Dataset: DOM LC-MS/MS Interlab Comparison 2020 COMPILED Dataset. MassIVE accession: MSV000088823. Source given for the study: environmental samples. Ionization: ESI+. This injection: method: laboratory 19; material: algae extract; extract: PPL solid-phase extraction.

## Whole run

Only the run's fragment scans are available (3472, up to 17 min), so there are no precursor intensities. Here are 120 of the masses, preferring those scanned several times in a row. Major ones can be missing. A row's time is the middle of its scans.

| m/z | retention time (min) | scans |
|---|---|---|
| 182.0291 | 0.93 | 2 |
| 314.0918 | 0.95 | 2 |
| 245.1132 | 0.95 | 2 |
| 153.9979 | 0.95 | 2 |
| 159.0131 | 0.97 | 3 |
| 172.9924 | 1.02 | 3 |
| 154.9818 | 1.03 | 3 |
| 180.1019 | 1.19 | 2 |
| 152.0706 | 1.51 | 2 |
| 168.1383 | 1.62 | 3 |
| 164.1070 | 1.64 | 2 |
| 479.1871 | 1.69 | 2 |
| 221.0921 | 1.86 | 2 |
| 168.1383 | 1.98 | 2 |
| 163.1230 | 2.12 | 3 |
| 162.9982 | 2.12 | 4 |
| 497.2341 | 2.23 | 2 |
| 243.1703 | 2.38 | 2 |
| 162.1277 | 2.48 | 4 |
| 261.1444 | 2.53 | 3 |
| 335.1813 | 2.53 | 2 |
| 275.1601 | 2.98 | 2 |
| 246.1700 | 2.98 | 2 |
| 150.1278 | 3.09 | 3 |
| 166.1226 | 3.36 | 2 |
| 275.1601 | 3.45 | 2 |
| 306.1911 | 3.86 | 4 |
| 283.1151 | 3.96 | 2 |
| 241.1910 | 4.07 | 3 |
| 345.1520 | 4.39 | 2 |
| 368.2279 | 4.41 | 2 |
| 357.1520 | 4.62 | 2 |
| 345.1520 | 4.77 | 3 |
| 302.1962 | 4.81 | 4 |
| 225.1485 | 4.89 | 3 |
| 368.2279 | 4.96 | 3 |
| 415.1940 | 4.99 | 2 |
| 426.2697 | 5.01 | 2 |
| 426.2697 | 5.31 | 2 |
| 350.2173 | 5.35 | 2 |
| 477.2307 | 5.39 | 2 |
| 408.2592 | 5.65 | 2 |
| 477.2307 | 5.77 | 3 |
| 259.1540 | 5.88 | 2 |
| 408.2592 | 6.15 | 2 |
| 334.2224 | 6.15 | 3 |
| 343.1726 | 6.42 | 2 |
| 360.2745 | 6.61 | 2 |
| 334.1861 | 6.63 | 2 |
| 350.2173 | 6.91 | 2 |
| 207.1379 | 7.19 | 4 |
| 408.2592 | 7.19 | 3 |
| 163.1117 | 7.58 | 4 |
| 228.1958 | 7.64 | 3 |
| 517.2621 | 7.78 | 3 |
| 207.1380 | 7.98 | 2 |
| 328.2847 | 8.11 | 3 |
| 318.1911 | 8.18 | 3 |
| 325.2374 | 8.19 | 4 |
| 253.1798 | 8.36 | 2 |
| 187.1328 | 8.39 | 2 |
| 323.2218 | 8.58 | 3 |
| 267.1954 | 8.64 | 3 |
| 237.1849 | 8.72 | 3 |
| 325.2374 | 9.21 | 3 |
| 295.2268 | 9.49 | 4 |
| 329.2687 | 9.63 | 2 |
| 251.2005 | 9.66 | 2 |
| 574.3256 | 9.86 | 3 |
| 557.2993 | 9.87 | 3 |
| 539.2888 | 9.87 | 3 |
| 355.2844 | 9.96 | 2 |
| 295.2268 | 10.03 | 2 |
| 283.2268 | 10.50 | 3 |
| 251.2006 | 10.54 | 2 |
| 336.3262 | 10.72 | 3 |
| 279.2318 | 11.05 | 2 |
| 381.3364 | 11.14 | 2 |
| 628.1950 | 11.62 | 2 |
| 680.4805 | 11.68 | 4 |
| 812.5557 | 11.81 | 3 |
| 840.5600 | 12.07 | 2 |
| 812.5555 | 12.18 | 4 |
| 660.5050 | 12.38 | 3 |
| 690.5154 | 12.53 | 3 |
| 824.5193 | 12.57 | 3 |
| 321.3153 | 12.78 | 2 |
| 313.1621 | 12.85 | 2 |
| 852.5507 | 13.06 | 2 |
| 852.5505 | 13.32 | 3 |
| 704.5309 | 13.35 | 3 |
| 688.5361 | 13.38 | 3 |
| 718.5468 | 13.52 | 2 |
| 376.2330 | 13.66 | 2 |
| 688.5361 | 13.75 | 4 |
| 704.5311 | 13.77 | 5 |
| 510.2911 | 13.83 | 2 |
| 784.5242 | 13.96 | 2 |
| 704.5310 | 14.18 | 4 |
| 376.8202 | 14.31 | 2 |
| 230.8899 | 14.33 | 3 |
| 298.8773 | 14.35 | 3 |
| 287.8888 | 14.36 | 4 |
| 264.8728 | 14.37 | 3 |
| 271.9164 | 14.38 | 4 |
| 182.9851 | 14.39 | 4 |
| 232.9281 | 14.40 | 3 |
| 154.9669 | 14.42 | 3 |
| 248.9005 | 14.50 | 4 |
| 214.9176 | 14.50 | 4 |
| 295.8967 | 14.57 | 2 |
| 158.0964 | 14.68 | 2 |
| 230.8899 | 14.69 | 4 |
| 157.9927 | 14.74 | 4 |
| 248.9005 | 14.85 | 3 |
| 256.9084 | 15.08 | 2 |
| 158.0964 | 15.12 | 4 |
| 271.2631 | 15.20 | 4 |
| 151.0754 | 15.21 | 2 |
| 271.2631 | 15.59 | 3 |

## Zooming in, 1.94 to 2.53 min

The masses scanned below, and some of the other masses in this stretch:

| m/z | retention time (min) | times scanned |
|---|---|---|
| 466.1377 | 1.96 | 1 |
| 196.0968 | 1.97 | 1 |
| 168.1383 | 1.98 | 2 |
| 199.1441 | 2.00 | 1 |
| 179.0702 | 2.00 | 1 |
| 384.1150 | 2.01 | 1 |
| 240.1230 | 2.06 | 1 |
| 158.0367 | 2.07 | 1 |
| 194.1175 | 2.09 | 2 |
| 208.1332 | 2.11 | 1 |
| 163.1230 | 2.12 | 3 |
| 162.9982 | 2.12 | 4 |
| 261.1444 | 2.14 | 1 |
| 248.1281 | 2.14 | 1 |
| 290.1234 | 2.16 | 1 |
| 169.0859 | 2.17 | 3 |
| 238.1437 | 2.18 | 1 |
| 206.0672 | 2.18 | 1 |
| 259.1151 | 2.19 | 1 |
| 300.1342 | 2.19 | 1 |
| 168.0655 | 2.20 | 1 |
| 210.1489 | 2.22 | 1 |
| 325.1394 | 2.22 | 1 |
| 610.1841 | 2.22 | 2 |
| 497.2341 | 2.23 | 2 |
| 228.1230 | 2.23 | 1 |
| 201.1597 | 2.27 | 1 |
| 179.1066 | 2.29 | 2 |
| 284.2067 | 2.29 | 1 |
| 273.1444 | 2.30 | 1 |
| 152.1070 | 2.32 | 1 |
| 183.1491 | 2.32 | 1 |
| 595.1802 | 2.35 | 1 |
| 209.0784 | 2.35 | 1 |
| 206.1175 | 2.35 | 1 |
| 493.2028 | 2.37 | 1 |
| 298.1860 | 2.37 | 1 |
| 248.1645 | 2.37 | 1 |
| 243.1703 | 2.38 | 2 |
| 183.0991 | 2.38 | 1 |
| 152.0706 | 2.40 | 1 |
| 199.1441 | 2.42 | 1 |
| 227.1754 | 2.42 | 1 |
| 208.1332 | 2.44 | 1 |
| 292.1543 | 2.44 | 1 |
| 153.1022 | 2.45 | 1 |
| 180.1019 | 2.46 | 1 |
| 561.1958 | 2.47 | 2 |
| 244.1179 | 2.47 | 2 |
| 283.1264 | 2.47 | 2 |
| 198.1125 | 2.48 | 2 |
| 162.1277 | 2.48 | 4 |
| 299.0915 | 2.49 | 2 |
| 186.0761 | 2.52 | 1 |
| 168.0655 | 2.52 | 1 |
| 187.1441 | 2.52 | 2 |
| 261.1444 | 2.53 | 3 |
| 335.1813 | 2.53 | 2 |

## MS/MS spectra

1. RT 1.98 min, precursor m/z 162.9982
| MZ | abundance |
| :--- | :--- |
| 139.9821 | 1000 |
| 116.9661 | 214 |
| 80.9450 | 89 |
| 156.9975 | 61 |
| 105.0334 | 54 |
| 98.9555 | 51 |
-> Likely inorganic or metal-containing ion.

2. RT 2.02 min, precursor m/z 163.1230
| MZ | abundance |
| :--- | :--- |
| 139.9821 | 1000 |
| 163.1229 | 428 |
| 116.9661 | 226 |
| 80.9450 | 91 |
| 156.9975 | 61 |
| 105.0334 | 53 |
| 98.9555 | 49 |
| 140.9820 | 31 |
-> The ion is C10H15N2+. Another ion of the same compound would help confirm this. Some main peaks are unassigned, so the spectrum may be mixed.

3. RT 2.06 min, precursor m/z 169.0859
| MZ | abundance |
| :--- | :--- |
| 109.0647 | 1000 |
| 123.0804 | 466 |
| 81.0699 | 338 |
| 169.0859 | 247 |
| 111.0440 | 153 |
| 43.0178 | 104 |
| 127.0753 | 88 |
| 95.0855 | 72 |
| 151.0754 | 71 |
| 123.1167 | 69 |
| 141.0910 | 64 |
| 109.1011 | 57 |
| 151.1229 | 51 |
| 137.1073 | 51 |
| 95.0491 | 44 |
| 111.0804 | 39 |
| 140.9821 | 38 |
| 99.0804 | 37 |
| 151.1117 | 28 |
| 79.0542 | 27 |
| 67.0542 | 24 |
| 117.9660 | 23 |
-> Ion C9H13O3+, likely [M+H]+ of C9H12O3; structure open.
Possible structures for C9H12O3 [M+H]+ (probability): 3-methyl-2-(3-oxobutyl)-2H-furan-5-one, CC(=O)CCC1OC(=O)C=C1C 27% | 3,5-dimethyl-5-(2-oxopropyl)furan-2-one, CC(=O)CC1(C)C=C(C)C(=O)O1 14% | CC(=O)CCC1=C(C)COC1=O (in silico) 5% | other 54%
Peak assignments: 43.0178 C2H3O+ | 81.0699 C6H9+ | 95.0491 C6H7O+ | 95.0855 C7H11+ | 109.0647 C7H9O+ | 111.0440 C6H7O2+ | 127.0753 C7H11O2+ | 141.0910 C8H13O2+ | 151.0754 C9H11O2+ | 169.0859 precursor

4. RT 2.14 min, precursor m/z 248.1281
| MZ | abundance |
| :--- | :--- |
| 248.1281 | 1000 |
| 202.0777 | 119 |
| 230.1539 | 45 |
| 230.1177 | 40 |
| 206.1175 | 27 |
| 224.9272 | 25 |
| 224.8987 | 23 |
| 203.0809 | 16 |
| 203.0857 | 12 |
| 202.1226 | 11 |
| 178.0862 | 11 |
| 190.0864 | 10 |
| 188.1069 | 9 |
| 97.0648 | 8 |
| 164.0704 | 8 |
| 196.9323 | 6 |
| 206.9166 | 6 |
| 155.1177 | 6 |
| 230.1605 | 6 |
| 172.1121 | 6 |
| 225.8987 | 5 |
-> Best ion formula, uncertain: C14H18NO3+.

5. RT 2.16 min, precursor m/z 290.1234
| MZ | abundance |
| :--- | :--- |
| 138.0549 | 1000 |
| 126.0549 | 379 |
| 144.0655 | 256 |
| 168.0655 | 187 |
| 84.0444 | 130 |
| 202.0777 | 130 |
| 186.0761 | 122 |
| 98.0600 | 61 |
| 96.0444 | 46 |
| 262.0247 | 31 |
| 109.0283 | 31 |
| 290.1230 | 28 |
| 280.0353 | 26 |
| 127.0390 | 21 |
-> The ion is C12H20NO7+. Likely class: Organooxygen compounds.
Peak assignments: 84.0444 C4H6NO+ | 96.0444 C5H6NO+ | 98.0600 C5H8NO+ | 126.0549 C6H8NO2+ | 138.0549 C7H8NO2+ | 144.0655 C6H10NO3+ | 168.0655 C8H10NO3+ | 186.0761 C8H12NO4+ | 290.1230 precursor

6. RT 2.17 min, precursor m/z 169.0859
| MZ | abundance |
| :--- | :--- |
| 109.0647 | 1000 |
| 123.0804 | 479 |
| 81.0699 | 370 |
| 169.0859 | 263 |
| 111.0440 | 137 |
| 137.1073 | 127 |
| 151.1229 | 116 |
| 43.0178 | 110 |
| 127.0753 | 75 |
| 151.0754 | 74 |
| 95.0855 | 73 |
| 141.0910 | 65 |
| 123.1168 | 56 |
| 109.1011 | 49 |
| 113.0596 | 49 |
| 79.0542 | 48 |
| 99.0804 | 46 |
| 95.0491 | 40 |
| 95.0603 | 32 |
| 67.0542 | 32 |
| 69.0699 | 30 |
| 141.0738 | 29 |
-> Ion C9H13O3+, likely [M+H]+ of C9H12O3; structure open.
Possible structures for C9H12O3 [M+H]+ (probability): 3-methyl-2-(3-oxobutyl)-2H-furan-5-one, CC(=O)CCC1OC(=O)C=C1C 27% | 3,5-dimethyl-5-(2-oxopropyl)furan-2-one, CC(=O)CC1(C)C=C(C)C(=O)O1 14% | CC(=O)CCC1=C(C)COC1=O (in silico) 5% | other 54%
Peak assignments: 43.0178 C2H3O+ | 79.0542 C6H7+ | 81.0699 C6H9+ | 95.0491 C6H7O+ | 95.0855 C7H11+ | 99.0804 C6H11O+ | 109.0647 C7H9O+ | 111.0440 C6H7O2+ | 113.0596 C6H9O2+ | 127.0753 C7H11O2+ | 141.0910 C8H13O2+ | 151.0754 C9H11O2+ | 169.0859 precursor

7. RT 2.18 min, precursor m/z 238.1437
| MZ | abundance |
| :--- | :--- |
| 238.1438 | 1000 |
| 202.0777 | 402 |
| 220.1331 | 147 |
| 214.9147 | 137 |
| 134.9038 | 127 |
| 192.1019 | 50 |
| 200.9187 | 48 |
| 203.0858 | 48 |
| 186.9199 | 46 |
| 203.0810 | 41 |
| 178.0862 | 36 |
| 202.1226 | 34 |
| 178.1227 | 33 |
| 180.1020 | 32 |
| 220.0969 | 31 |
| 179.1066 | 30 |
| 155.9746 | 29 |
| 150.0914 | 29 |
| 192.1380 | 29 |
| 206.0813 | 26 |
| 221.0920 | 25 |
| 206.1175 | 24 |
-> Best ion formula, uncertain: C13H20NO3+.

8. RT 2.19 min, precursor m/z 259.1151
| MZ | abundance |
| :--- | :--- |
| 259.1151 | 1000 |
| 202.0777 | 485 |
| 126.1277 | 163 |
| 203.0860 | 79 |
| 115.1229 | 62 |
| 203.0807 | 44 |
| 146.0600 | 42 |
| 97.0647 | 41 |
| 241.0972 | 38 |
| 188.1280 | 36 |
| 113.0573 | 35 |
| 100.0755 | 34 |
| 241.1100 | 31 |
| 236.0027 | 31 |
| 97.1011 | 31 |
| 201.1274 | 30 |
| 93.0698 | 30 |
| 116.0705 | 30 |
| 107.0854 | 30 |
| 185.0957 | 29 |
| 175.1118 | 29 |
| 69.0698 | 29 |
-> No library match. Formula: undetermined. Low-mass fragments fit 116.0705 C5H10NO2+, 107.0854 C8H11+, 100.0755 C5H10NO+, 97.1011 C7H13+, 97.0647 C6H9O+, 93.0698 C7H9+, 69.0698 C5H9+.

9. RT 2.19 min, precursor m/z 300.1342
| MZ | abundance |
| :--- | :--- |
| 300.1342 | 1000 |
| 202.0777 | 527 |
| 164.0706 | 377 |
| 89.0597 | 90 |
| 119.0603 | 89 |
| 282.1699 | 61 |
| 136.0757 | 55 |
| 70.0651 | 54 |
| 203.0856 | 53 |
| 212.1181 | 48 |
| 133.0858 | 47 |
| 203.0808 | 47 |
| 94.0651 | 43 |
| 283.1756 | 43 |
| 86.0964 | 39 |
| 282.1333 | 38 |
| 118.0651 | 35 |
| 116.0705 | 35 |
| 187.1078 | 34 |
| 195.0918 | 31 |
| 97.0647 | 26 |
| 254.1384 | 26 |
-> Best ion formula, uncertain: C16H18N3O3+.
Peak assignments: 70.0651 C4H8N+ | 86.0964 C5H12N+ | 94.0651 C6H8N+ | 97.0647 C6H9O+ | 116.0705 C5H10NO2+ | 118.0651 C8H8N+ | 119.0603 C7H7N2+ | 136.0757 C8H10NO+ | 164.0706 C9H10NO2+ | 195.0918 C13H11N2+ | 212.1181 C13H14N3+ | 300.1342 precursor

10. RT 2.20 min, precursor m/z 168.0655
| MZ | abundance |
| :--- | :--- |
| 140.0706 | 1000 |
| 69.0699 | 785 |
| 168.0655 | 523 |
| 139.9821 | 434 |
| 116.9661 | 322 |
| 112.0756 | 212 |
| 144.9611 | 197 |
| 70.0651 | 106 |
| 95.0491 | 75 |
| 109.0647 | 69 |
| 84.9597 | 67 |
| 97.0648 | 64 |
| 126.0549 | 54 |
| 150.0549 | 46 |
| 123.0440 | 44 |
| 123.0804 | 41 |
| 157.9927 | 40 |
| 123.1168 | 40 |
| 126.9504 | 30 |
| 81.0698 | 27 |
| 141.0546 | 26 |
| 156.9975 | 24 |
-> The ion is C8H10NO3+.
Peak assignments: 69.0699 C5H9+ | 70.0651 C4H8N+ | 95.0491 C6H7O+ | 97.0648 C6H9O+ | 109.0647 C7H9O+ | 112.0756 C6H10NO+ | 123.0440 C7H7O2+ | 126.0549 C6H8NO2+ | 140.0706 C7H10NO2+ | 150.0549 C8H8NO2+ | 168.0655 precursor

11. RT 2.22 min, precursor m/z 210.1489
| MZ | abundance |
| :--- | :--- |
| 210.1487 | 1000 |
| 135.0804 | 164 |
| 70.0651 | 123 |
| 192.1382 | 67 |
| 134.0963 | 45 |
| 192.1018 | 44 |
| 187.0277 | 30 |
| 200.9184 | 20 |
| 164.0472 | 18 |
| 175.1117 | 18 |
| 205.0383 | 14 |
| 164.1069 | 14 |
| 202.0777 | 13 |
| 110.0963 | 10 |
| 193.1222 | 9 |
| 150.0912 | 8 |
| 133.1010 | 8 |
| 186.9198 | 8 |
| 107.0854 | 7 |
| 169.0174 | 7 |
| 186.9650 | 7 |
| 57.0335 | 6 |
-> The ion is C12H20NO2+.
Peak assignments: 70.0651 C4H8N+ | 107.0854 C8H11+ | 110.0963 C7H12N+ | 133.1010 C10H13+ | 134.0963 C9H12N+ | 135.0804 C9H11O+ | 150.0912 C9H12NO+ | 164.1069 C10H14NO+ | 175.1117 C12H15O+ | 192.1382 C12H18NO+ | 193.1222 C12H17O2+ | 210.1487 precursor

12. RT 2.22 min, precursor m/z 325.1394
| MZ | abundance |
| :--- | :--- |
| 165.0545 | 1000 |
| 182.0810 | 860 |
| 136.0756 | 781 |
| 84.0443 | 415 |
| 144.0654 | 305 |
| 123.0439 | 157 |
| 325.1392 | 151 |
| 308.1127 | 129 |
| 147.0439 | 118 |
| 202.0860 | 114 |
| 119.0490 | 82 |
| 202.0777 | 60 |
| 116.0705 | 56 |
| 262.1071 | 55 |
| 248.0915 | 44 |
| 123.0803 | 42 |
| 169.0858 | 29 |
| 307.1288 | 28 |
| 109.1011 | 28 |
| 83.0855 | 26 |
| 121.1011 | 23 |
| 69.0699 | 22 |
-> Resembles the [M+H]+ spectrum of Glutamyltyrosine (NC(CCC(=O)NC(Cc1ccc(O)cc1)C(=O)O)C(=O)O, m/z 311.1238); the precursor differs by +CH2. (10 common, 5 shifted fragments) Formula C15H20N2O6, [M+H]+. Probably one more CH2 (methylated form or homolog); the site is not known. The scaffold is a hypothesis.
Peak assignments: 84.0443 C4H6NO+ | 119.0490 C8H7O+ | 123.0439 C7H7O2+ | 136.0756 C8H10NO+ | 144.0654 C6H10NO3+ | 147.0439 C9H7O2+ | 165.0545 C9H9O3+ | 182.0810 C9H12NO3+ | 248.0915 C13H14NO4+ | 262.1071 C14H16NO4+ | 307.1288 C15H19N2O5+ | 308.1127 C15H18NO6+ | 325.1392 precursor

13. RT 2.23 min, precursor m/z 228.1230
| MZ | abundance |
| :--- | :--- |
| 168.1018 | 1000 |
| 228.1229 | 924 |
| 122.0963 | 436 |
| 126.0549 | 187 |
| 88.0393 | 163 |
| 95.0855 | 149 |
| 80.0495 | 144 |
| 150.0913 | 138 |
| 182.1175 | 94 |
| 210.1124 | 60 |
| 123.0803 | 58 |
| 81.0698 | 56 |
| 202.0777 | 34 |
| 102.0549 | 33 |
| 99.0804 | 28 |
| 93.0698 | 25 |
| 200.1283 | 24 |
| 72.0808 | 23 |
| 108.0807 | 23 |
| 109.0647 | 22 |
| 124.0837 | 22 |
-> Ion C11H18NO4+, likely [M+H]+ of C11H17NO4; structure open.
Peak assignments: 80.0495 C5H6N+ | 81.0698 C6H9+ | 88.0393 C3H6NO2+ | 95.0855 C7H11+ | 122.0963 C8H12N+ | 126.0549 C6H8NO2+ | 150.0913 C9H12NO+ | 168.1018 C9H14NO2+ | 182.1175 C10H16NO2+ | 210.1124 C11H16NO3+ | 228.1229 precursor

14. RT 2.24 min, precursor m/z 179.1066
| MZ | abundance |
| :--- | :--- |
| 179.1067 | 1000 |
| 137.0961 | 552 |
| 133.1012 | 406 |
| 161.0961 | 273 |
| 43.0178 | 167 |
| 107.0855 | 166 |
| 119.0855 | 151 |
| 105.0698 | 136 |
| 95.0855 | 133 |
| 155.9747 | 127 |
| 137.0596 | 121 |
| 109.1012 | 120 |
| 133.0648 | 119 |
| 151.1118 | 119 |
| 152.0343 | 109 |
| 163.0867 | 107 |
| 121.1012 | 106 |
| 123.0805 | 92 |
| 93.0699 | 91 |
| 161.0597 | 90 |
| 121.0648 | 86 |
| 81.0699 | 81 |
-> The ion is C11H15O2+. Likely class: Organooxygen compounds.
Peak assignments: 43.0178 C2H3O+ | 81.0699 C6H9+ | 93.0699 C7H9+ | 95.0855 C7H11+ | 105.0698 C8H9+ | 107.0855 C8H11+ | 109.1012 C8H13+ | 119.0855 C9H11+ | 121.0648 C8H9O+ | 133.0648 C9H9O+ | 133.1012 C10H13+ | 137.0596 C8H9O2+ | 151.1118 C10H15O+ | 161.0961 C11H13O+ | 179.1067 precursor

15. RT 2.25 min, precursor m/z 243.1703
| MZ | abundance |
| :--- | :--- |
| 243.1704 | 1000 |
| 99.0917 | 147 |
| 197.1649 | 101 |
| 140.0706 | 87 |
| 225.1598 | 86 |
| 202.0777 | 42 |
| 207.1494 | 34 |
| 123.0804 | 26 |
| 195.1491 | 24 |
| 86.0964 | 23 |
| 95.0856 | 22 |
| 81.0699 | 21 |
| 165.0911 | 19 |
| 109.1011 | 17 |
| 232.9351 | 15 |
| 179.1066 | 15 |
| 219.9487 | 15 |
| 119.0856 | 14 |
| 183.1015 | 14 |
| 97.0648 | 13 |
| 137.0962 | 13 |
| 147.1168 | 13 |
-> Ion C12H23N2O3+, likely [M+H]+ of C12H22N2O3; structure open.
Peak assignments: 81.0699 C6H9+ | 86.0964 C5H12N+ | 95.0856 C7H11+ | 97.0648 C6H9O+ | 99.0917 C5H11N2+ | 109.1011 C8H13+ | 119.0856 C9H11+ | 140.0706 C7H10NO2+ | 147.1168 C11H15+ | 165.0911 C10H13O2+ | 179.1066 C11H15O2+ | 183.1015 C10H15O3+ | 195.1491 C11H19N2O+ | 197.1649 C11H21N2O+ | 207.1494 C12H19N2O+ | 225.1598 C12H21N2O2+ | 243.1704 precursor

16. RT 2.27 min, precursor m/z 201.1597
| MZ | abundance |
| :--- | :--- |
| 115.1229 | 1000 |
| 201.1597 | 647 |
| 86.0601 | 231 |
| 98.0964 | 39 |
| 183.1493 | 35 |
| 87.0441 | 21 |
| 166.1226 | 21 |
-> The ion is C10H21N2O2+.
Peak assignments: 86.0601 C4H8NO+ | 115.1229 C6H15N2+ | 201.1597 precursor

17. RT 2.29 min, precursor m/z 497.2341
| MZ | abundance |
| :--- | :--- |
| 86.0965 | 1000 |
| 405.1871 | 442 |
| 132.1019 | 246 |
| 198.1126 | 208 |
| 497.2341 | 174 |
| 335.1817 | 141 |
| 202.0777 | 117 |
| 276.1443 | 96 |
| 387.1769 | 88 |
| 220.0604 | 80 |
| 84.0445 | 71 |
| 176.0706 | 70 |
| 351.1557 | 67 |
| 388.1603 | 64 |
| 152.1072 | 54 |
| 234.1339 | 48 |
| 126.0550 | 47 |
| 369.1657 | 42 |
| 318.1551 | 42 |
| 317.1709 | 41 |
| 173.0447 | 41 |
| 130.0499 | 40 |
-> Ion C20H37N2O12+, likely [M+H]+ of C20H36N2O12; structure open. Likely class: Organooxygen compounds. This scan alone may not settle the call.
Peak assignments: 84.0445 C4H6NO+ | 86.0965 C5H12N+ | 126.0550 C6H8NO2+ | 130.0499 C5H8NO3+ | 132.1019 C6H14NO2+ | 152.1072 C9H14NO+ | 173.0447 C7H9O5+ | 176.0706 C10H10NO2+ | 198.1126 C10H16NO3+ | 220.0604 C11H10NO4+ | 234.1339 C10H20NO5+ | 276.1443 C12H22NO6+ | 317.1709 C14H25N2O6+ | 318.1551 C14H24NO7+ | 335.1817 C14H27N2O7+ | 351.1557 C17H23N2O6+ | 369.1657 C17H25N2O7+ | 387.1769 C17H27N2O8+ | 388.1603 C17H26NO9+ | 405.1871 C17H29N2O9+ | 497.2341 precursor

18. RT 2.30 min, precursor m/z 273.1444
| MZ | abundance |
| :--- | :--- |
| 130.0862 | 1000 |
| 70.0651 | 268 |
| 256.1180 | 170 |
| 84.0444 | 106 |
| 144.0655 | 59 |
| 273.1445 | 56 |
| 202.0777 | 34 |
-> Ion C12H21N2O5+, likely [M+H]+ of C12H20N2O5; structure open. Likely class: Carboxylic acids and derivatives.
Possible structures for C12H20N2O5 [M+H]+ (probability): COC(=O)C(N)CCC(=O)N1CCCC1C(=O)OC (in silico) 17% | other 83%
Peak assignments: 70.0651 C4H8N+ | 84.0444 C4H6NO+ | 130.0862 C6H12NO2+ | 144.0655 C6H10NO3+ | 256.1180 C12H18NO5+ | 273.1445 precursor

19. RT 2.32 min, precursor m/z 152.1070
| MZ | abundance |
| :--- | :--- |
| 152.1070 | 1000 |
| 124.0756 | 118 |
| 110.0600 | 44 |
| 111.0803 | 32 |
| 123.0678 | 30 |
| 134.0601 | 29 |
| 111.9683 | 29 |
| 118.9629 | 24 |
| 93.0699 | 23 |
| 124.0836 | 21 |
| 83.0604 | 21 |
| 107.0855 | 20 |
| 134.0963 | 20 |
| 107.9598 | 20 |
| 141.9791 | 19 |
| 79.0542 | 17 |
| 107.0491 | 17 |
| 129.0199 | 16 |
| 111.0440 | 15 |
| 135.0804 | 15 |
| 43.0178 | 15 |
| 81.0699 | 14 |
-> The ion is C9H14NO+.
Peak assignments: 43.0178 C2H3O+ | 79.0542 C6H7+ | 81.0699 C6H9+ | 93.0699 C7H9+ | 107.0491 C7H7O+ | 107.0855 C8H11+ | 110.0600 C6H8NO+ | 111.0803 C7H11O+ | 124.0756 C7H10NO+ | 134.0963 C9H12N+ | 135.0804 C9H11O+ | 152.1070 precursor

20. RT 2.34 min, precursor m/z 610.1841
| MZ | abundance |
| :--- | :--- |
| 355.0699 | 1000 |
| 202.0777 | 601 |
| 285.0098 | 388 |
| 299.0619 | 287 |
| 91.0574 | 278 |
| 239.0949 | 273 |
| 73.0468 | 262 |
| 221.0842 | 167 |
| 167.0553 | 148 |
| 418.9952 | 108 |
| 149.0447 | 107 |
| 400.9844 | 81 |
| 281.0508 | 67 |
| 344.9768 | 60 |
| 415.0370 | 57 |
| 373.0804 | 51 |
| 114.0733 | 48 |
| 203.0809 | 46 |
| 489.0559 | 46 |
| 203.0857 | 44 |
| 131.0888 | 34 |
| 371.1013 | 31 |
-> Likely siloxane background ion.

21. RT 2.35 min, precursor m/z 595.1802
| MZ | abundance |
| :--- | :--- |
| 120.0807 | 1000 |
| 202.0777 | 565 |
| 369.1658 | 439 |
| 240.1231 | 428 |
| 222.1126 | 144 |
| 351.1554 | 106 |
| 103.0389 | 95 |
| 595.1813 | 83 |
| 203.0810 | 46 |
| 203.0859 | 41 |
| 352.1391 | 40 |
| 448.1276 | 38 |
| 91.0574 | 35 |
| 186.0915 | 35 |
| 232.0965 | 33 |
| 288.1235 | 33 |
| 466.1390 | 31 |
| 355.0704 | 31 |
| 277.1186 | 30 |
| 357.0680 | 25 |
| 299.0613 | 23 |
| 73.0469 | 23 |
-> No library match. Formula: undetermined. Low-mass fragments fit 120.0807 C8H10N+, 103.0389 C4H7O3+. Commonly read as 120.0807 (phenylalanine immonium), though other structures fit.

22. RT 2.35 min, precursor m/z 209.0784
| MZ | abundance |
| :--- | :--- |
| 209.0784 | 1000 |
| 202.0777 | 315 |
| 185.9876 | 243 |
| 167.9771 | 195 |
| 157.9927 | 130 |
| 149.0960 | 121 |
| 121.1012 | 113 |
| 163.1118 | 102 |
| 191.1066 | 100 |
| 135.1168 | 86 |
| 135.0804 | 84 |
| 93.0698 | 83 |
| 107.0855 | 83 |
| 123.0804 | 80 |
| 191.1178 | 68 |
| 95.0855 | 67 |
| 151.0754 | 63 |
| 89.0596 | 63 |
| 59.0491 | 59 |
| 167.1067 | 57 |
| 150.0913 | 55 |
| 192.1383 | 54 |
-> The ion is C9H14NaO4+. Another ion of the same compound would help confirm this.

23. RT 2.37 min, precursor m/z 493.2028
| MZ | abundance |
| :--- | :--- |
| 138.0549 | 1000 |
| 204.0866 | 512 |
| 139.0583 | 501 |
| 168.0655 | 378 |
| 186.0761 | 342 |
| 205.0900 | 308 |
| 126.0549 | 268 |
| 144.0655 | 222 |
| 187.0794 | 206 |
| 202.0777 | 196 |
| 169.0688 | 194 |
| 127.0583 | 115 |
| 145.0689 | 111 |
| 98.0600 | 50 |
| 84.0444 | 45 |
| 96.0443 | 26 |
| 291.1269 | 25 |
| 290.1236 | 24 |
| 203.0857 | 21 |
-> Best ion formula, uncertain: C20H33N2O12+. Likely class: Organooxygen compounds.
Peak assignments: 84.0444 C4H6NO+ | 98.0600 C5H8NO+ | 126.0549 C6H8NO2+ | 138.0549 C7H8NO2+ | 144.0655 C6H10NO3+ | 168.0655 C8H10NO3+ | 186.0761 C8H12NO4+ | 204.0866 C8H14NO5+

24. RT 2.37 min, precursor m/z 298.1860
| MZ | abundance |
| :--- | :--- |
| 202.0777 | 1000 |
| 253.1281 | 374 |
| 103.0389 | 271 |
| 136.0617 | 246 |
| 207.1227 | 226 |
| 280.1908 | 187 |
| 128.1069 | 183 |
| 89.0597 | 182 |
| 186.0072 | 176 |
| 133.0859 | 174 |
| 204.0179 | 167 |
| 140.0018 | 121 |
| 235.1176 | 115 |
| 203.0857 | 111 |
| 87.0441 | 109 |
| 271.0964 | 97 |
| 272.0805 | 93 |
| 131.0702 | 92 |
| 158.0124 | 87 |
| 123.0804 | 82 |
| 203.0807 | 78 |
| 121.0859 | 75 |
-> The ion is C12H28NO7+. This scan alone may not settle the call.

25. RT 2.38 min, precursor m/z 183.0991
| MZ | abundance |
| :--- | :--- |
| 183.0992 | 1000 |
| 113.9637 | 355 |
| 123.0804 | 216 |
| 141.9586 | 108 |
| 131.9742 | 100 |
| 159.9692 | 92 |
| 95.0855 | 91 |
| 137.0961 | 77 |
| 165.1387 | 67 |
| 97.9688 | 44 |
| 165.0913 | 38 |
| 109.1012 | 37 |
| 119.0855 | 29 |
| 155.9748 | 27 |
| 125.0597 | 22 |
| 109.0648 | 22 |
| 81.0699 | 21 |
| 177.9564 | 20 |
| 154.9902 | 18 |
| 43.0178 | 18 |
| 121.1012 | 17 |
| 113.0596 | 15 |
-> The ion is C6H11N6O+. This scan alone may not settle the call.

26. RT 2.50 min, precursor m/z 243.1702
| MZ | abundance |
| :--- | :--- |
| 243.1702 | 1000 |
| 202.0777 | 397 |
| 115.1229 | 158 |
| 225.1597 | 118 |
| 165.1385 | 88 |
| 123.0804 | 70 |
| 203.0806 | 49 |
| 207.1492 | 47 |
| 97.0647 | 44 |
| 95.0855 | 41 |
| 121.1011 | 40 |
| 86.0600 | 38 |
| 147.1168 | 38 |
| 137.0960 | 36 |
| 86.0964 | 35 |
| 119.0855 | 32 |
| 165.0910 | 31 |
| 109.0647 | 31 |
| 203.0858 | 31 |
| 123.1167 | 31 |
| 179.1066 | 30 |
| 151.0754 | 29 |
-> Ion C12H23N2O3+, likely [M+H]+ of C12H22N2O3; structure open. This scan alone may not settle the call.
Peak assignments: 86.0600 C4H8NO+ | 86.0964 C5H12N+ | 95.0855 C7H11+ | 97.0647 C6H9O+ | 109.0647 C7H9O+ | 115.1229 C6H15N2+ | 119.0855 C9H11+ | 147.1168 C11H15+ | 151.0754 C9H11O2+ | 165.0910 C10H13O2+ | 165.1385 C10H17N2+ | 179.1066 C11H15O2+ | 207.1492 C12H19N2O+ | 225.1597 C12H21N2O2+ | 243.1702 precursor

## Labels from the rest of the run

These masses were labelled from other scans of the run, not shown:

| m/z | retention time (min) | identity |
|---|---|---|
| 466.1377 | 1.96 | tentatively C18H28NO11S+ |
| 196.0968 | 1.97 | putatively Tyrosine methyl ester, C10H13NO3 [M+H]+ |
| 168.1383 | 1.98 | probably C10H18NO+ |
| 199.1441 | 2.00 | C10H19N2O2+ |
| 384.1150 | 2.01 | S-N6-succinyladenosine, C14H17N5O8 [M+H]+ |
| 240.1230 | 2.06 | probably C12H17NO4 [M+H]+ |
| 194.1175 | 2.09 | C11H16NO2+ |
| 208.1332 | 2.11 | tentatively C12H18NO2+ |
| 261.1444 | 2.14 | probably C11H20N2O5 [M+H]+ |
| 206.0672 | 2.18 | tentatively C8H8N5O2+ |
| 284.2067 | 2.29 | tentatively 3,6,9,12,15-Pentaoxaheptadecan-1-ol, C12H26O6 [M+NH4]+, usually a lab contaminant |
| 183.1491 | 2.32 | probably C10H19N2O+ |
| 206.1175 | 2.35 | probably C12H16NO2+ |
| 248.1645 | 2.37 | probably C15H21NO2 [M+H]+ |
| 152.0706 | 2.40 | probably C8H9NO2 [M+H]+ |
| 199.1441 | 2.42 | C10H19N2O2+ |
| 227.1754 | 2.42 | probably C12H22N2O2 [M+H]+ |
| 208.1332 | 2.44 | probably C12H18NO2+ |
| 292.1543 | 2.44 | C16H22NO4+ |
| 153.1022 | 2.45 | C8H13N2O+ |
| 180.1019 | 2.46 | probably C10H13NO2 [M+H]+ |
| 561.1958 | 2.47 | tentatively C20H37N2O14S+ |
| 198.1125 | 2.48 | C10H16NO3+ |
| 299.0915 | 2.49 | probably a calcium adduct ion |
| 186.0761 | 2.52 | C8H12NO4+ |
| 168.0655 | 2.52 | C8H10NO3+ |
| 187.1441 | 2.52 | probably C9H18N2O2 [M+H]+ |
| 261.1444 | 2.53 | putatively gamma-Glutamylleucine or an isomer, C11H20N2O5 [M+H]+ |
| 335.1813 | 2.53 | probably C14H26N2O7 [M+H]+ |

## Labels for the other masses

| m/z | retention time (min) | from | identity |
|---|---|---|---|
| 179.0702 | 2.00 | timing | probably [M+H-NH3]+ of the molecule that gives 196.0968 (putatively Tyrosine methyl ester) |
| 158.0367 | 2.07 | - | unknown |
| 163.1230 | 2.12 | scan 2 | probably C10H15N2+ (the spectrum may be mixed) |
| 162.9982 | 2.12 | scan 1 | probably an inorganic or metal-containing ion |
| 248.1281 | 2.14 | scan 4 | tentatively C14H18NO3+ |
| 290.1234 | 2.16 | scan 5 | C12H20NO7+ |
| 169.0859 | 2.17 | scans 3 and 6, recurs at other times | probably C9H12O3 [M+H]+ (perhaps background, or a peak's tail) |
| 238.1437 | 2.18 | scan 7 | tentatively C13H20NO3+ |
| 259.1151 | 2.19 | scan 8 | unknown |
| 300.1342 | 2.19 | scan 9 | tentatively C16H18N3O3+ |
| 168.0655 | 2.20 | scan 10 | C8H10NO3+ |
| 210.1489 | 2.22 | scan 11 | C12H20NO2+ |
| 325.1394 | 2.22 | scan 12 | probably C15H20N2O6 [M+H]+ |
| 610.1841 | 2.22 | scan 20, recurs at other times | probably a siloxane background ion (perhaps background, or a peak's tail) |
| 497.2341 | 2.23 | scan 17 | probably C20H36N2O12 [M+H]+ |
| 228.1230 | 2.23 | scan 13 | probably C11H17NO4 [M+H]+ |
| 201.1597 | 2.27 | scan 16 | C10H21N2O2+ |
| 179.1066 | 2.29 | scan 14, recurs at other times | C11H15O2+ (perhaps background, or a peak's tail) |
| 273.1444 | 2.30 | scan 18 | probably C12H20N2O5 [M+H]+ |
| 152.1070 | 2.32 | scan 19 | C9H14NO+ |
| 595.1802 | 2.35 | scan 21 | unknown |
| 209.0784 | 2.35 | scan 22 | probably C9H14NaO4+ |
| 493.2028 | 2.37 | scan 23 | tentatively C20H33N2O12+ |
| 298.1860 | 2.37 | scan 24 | probably C12H28NO7+ |
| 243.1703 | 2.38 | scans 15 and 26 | probably C12H22N2O3 [M+H]+ |
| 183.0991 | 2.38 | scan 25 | probably C6H11N6O+ |
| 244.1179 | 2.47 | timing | probably [M+H-NH3]+ of the molecule that gives 261.1444 (putatively gamma-Glutamylleucine or an isomer) |
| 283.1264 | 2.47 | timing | probably [M+Na]+ of the molecule that gives 261.1444 (putatively gamma-Glutamylleucine or an isomer) |
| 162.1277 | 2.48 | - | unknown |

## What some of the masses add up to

- At 1.97 min, 2 masses probably come from one molecule, putatively Tyrosine methyl ester (C10H13NO3): 196.0968 [M+H]+ and 179.0702 [M+H-NH3]+.
- At 2.53 min, 3 masses probably come from one molecule, putatively gamma-Glutamylleucine or an isomer (C11H20N2O5): 261.1444 [M+H]+, 283.1264 [M+Na]+ and 244.1179 [M+H-NH3]+.